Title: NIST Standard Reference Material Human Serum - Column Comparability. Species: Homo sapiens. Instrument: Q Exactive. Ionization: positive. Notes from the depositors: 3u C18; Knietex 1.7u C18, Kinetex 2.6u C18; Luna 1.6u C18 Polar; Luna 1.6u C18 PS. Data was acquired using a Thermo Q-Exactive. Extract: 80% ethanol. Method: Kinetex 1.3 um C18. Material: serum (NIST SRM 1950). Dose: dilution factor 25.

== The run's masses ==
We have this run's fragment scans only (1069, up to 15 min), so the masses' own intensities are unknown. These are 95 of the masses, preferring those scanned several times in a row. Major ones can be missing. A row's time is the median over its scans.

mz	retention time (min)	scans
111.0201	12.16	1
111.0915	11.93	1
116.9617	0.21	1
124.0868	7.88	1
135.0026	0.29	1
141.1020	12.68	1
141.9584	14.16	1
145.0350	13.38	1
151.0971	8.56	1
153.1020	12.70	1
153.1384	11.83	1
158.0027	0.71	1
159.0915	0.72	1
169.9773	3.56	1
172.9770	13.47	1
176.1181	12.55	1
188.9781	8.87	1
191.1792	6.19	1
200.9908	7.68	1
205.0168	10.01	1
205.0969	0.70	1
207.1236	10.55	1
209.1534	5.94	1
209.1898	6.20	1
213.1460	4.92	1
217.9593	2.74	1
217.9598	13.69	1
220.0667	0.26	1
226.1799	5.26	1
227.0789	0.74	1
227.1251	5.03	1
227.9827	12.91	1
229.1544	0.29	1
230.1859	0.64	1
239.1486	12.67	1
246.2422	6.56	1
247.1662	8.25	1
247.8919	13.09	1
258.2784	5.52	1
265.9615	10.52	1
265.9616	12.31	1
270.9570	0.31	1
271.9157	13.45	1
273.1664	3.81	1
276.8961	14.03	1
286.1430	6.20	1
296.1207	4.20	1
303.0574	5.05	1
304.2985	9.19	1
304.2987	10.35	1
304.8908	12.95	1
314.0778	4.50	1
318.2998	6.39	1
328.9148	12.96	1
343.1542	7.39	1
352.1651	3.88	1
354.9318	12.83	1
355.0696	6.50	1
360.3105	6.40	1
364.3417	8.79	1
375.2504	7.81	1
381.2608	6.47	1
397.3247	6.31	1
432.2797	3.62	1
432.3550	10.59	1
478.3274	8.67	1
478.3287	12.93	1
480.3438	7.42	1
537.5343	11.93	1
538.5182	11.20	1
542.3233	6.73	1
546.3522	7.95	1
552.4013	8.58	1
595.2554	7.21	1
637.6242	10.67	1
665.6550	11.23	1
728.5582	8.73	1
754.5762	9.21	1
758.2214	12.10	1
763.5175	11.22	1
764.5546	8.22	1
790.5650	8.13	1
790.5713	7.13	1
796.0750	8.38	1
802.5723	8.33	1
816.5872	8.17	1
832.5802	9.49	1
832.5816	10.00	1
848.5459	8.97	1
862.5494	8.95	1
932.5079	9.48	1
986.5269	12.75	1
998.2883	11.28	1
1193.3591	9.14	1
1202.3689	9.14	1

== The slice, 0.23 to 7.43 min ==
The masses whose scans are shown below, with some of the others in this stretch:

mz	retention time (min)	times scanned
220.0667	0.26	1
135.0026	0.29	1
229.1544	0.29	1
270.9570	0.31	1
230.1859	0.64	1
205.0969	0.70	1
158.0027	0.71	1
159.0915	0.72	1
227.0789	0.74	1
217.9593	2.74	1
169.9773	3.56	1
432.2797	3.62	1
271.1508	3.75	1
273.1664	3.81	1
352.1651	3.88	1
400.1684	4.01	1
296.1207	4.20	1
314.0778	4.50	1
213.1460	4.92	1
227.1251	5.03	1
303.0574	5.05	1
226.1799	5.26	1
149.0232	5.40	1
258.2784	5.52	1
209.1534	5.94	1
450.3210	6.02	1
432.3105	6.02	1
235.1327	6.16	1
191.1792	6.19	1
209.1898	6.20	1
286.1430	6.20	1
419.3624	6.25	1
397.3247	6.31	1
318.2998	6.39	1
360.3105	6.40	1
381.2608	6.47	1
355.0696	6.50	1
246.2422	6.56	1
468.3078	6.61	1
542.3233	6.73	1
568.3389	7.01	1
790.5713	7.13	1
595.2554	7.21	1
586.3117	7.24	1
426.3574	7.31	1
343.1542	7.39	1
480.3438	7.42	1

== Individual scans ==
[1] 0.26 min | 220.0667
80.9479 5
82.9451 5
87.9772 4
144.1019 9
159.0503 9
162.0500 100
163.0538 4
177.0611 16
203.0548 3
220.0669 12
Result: Precursor loses HNCO to 177.0611.

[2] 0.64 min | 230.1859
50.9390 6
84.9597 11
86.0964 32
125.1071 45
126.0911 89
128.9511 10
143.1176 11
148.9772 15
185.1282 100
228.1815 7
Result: The ion is C11H24N3O2+. (p = 0.98). Class: Carboxylic acids and derivatives.
Peaks:
  86.0964: C5H12N+ loss of C6H12N2O2
  125.1071: C7H13N2+ loss of C4H11NO2
  126.0911: C7H12NO+ loss of C4H12N2O
  143.1176: C7H15N2O+ loss of C4H9NO
  185.1282: C9H17N2O2+ loss of C2H7N

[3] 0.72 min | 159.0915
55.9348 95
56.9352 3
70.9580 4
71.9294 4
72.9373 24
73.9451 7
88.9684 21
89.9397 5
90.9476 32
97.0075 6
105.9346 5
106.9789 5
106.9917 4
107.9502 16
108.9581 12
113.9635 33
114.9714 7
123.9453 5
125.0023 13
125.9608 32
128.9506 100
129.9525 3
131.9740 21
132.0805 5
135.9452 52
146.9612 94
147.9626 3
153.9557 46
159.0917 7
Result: Reads as inorganic or metal-containing ion. (p = 0.80)

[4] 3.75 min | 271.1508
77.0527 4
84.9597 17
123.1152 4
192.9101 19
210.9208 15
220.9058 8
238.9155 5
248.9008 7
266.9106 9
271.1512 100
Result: Reads as inorganic or metal-containing ion. (p = 0.80)

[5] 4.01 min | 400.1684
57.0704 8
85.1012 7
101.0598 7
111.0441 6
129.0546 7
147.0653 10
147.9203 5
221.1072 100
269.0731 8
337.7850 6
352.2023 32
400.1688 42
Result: Likely Quetiapine Sulfoxide, [O-][S+]1c2ccccc2N=C(N2CCN(CCOCCO)CC2)c2ccccc21 (C21H25N3O3S, [M+H]+). (p = 0.75). Class: Benzothiazepines.
Ranked candidates for C21H25N3O3S [M+H]+:
  Quetiapine Sulfoxide, [O-][S+]1c2ccccc2N=C(N2CCN(CCOCCO)CC2)c2ccccc21, p=0.75
  [O-][N+]1(CCOCCO)CCN(C2=Nc3ccccc3Sc3ccccc32)CC1, p=0.03
  none of these, p=0.22
Peaks:
  57.0704: C4H9+
  85.1012: C6H13+
  101.0598: C5H9O2+
  111.0441: C6H7O2+
  129.0546: C6H9O3+
  221.1072: C15H13N2+ loss of C6H13NO3S
  269.0731: C15H13N2OS+ loss of C6H13NO2
  352.2023: C21H26N3O2+ loss of OS
  400.1688: C21H26N3O3S+ precursor

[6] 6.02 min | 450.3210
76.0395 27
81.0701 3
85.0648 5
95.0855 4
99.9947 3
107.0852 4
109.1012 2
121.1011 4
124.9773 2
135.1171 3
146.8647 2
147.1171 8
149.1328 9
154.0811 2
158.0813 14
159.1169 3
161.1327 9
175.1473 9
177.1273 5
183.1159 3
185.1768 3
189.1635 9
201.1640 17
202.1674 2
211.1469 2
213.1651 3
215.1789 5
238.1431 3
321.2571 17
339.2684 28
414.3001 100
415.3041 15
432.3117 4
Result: Formula C26H43NO5, ion [M+H]+. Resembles Glycoursodeoxycholic acid (CC(CCC(=O)NCC(=O)O)C1CCC2C3C(O)CC4CC(O)CCC4(C)C3CCC12C) but not peak for peak; possibly an isomer. Alternative with the same formula: glycodeoxycholic acid (CC(CCC(=O)NCC(=O)O)C1CCC2C3CCC4CC(O)CCC4(C)C3CC(O)C12C). Belongs to Lipids and lipid-like molecules > Steroids and steroid derivatives.
Peaks:
  76.0395: C2H6NO2+
  81.0701: C6H9+
  85.0648: C5H9O+
  95.0855: C7H11+
  107.0852: C8H11+
  109.1012: C8H13+
  121.1011: C9H13+
  135.1171: C10H15+
  147.1171: C11H15+
  149.1328: C11H17+
  158.0813: C7H12NO3+
  159.1169: C12H15+
  161.1327: C12H17+
  175.1473: C13H19+
  177.1273: C12H17O+
  189.1635: C14H21+
  201.1640: C15H21+
  215.1789: C16H23+
  238.1431: C13H20NO3+
  321.2571: C24H33+
  339.2684: C24H35O+
  414.3001: C26H40NO3+ loss of 2 H2O
  432.3117: C26H42NO4+ loss of H2O

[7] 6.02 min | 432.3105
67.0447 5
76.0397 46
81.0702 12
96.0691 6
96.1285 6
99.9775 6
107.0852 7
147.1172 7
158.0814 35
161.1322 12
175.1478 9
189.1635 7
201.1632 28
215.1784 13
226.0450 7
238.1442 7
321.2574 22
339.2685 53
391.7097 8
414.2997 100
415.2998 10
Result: Appears at about the same time as scan 6, and together they fit one molecule, C26H43NO5, as [M+H]+ there and [M+H-H2O]+ here. That would make the ion C26H42NO4+.
Peaks:
  76.0397: C2H6NO2+
  81.0702: C6H9+
  107.0852: C8H11+
  147.1172: C11H15+
  158.0814: C7H12NO3+
  161.1322: C12H17+
  175.1478: C13H19+
  189.1635: C14H21+
  201.1632: C15H21+
  215.1784: C16H23+
  238.1442: C13H20NO3+ loss of C13H22O
  321.2574: C24H33+
  339.2685: C24H35O+ loss of C2H7NO3
  414.2997: C26H40NO3+ loss of H2O

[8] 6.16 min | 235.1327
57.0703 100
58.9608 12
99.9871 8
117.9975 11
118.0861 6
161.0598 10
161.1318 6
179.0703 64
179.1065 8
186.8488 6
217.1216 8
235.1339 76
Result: The ion is C14H19O3+. (p = 1.00).
Peaks:
  57.0703: C4H9+ loss of C10H10O3
  161.0598: C10H9O2+ loss of C4H10O
  161.1318: C12H17+ loss of C2H2O3
  179.0703: C10H11O3+ loss of C4H8
  179.1065: C11H15O2+ loss of C3H4O
  217.1216: C14H17O2+ loss of H2O
  235.1339: C14H19O3+ precursor

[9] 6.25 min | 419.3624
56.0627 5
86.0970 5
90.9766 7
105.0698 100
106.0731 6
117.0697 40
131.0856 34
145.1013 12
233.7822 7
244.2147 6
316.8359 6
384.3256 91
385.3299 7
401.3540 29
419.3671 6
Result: The ion is C26H47N2O2+. (p = 0.99).
Peaks:
  86.0970: C5H12N+
  105.0698: C8H9+
  117.0697: C9H9+
  131.0856: C10H11+
  145.1013: C11H13+
  384.3256: C26H42NO+ loss of H2O + NH3
  419.3671: C26H47N2O2+ precursor

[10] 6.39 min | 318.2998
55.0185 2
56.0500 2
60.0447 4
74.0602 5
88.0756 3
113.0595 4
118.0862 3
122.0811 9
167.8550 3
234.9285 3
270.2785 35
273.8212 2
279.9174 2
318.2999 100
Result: The ion is C18H40NO3+. (p = 0.96). Class: Organonitrogen compounds.
Ranked candidates for C18H40NO3 [M]+:
  CCCCCCCCCCCCCC[N+](O)(CCO)CCO (in silico), p=0.15
  CCCCCCCCCCCCCC[N+](CO)(CO)CCO (in silico), p=0.05
  none of these, p=0.80
Peaks:
  55.0185: C3H3O+
  56.0500: C3H6N+
  60.0447: C2H6NO+
  74.0602: C3H8NO+
  88.0756: C4H10NO+
  113.0595: C6H9O2+
  118.0862: C5H12NO2+
  122.0811: C4H12NO3+ loss of C14H28
  270.2785: C17H36NO+ loss of CH4O2
  318.2999: C18H40NO3+ precursor

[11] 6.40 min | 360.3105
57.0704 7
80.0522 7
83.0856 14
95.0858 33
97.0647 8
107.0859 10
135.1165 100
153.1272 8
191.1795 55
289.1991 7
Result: Tentative composition C20H42NO4+. (p = 0.58).
Peaks:
  57.0704: C4H9+
  83.0856: C6H11+
  95.0858: C7H11+
  97.0647: C6H9O+
  107.0859: C8H11+
  135.1165: C10H15+
  153.1272: C10H17O+
  191.1795: C14H23+

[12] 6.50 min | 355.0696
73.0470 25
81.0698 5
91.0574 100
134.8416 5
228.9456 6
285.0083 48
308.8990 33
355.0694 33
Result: Reads as siloxane background ion. (p = 0.95)

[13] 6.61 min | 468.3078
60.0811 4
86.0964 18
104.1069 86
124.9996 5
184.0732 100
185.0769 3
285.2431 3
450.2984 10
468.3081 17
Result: Level 3: LPC 14:0 | C22H46NO7P | [M+H]+. Branching and the place of the chain on the backbone are not determined.
Peaks:
  86.0964: C5H12N+
  104.1069: C5H14NO+
  124.9996: C2H6O4P+
  184.0732: C5H15NO4P+
  450.2984: C22H45NO6P+ loss of H2O
  468.3081: C22H47NO7P+ precursor

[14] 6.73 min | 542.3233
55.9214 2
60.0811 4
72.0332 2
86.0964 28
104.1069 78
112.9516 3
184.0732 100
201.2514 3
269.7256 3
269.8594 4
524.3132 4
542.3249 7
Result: Lipid: LPC 20:5 (C28H48NO7P, [M+H]+).
Peaks:
  86.0964: C5H12N+
  104.1069: C5H14NO+
  184.0732: C5H15NO4P+
  524.3132: C28H47NO6P+ loss of H2O
  542.3249: C28H49NO7P+ precursor

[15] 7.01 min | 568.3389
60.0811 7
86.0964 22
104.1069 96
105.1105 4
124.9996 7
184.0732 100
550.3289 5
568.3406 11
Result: Fragments are those of a lysophosphatidylcholine. Mass fits LPC 22:6, C30H50NO7P, as [M+H]+.
Peaks:
  60.0811: C3H10N+
  86.0964: C5H12N+
  104.1069: C5H14NO+
  124.9996: C2H6O4P+
  184.0732: C5H15NO4P+
  550.3289: C30H49NO6P+ loss of H2O
  568.3406: C30H51NO7P+ precursor

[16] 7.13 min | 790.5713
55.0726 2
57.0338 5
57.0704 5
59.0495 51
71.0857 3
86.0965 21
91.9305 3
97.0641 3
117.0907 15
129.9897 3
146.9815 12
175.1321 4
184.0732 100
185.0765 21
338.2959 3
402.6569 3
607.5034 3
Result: Tentative composition C44H82NNaO7P+. (p = 0.56). Class: Glycerophospholipids.
Peaks:
  57.0338: C3H5O+
  57.0704: C4H9+
  59.0495: C3H7O+
  86.0965: C5H12N+
  117.0907: C6H13O2+
  146.9815: C2H5NaO4P+
  175.1321: C9H19O3+

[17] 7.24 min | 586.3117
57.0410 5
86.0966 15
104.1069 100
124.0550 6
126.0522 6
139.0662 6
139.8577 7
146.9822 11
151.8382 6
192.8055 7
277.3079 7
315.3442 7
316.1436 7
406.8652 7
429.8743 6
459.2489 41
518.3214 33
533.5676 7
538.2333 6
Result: Not annotated.

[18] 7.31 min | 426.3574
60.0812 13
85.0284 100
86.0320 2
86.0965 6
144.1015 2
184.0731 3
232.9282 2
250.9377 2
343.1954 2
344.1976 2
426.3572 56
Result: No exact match. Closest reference: CAR 16:0 ([M+H]+ 400.3421), shifted by +26.0157 (+C2H2). 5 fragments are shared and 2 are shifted. Ion C25H48NO4+, neutral C25H47NO4. Probably C2H2 more (two carbons and a double bond); the site is not known. Treat the relationship as a lead only.
Peaks:
  60.0812: C3H10N+
  85.0284: C4H5O2+
  86.0965: C5H12N+
  144.1015: C7H14NO2+
  426.3572: C25H48NO4+ precursor

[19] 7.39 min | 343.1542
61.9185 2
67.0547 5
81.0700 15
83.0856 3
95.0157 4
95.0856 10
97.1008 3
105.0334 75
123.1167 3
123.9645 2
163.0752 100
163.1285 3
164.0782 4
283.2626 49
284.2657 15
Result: The ion is C20H23O5+. (p = 0.99). Class: Benzene and substituted derivatives.
Peaks:
  67.0547: C5H7+
  81.0700: C6H9+
  95.0856: C7H11+
  105.0334: C7H5O+
  163.0752: C10H11O2+ loss of C10H12O3

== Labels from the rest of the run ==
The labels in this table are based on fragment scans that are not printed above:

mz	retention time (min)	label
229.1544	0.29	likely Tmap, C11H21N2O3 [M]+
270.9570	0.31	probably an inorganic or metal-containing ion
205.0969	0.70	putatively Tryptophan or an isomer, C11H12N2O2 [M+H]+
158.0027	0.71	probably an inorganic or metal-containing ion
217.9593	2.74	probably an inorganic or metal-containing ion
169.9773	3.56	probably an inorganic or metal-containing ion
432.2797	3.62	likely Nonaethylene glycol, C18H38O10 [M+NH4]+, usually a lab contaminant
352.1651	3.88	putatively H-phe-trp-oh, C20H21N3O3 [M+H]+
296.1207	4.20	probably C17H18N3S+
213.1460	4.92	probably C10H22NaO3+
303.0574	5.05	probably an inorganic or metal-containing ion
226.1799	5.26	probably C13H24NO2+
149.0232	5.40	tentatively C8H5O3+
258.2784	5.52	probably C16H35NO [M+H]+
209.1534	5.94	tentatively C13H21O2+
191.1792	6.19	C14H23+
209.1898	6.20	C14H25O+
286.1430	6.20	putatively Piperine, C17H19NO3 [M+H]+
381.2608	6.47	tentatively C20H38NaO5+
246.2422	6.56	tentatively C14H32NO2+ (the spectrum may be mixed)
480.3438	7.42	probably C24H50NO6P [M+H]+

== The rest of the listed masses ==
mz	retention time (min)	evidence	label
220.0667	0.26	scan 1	unlabelled
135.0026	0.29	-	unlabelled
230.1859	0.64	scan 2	C11H24N3O2+
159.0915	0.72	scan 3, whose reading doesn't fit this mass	unlabelled
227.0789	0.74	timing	probably [M+Na]+ of the molecule that gives 205.0969 (putatively Tryptophan or an isomer)
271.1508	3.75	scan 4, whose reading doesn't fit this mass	unlabelled
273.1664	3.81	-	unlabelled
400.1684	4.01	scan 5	likely Quetiapine Sulfoxide, C21H25N3O3S [M+H]+
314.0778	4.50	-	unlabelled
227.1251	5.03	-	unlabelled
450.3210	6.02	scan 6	tentatively Glycoursodeoxycholic acid or an isomer, C26H43NO5 [M+H]+
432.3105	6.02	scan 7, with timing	probably [M+H-H2O]+ of the molecule that gives 450.3210 (tentatively Glycoursodeoxycholic acid or an isomer)
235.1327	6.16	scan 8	C14H19O3+
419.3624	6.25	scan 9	C26H47N2O2+
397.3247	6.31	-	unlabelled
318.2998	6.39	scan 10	C18H40NO3+
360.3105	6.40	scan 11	tentatively C20H42NO4+
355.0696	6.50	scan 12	probably a siloxane background ion
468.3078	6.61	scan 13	LPC 14:0, C22H46NO7P [M+H]+
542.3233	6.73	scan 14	LPC 20:5, C28H48NO7P [M+H]+
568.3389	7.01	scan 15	LPC 22:6, C30H50NO7P [M+H]+
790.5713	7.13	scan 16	tentatively C44H82NNaO7P+
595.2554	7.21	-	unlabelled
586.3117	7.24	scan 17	unlabelled
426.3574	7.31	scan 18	probably C25H47NO4 [M+H]+
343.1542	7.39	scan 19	C20H23O5+

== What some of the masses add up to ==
- At 0.70 min, 2 masses probably come from one molecule, putatively Tryptophan or an isomer (C11H12N2O2): 205.0969 [M+H]+ and 227.0789 [M+Na]+.
- At 6.02 min, 2 masses probably come from one molecule, tentatively Glycoursodeoxycholic acid or an isomer (C26H43NO5): 450.3210 [M+H]+ and 432.3105 [M+H-H2O]+.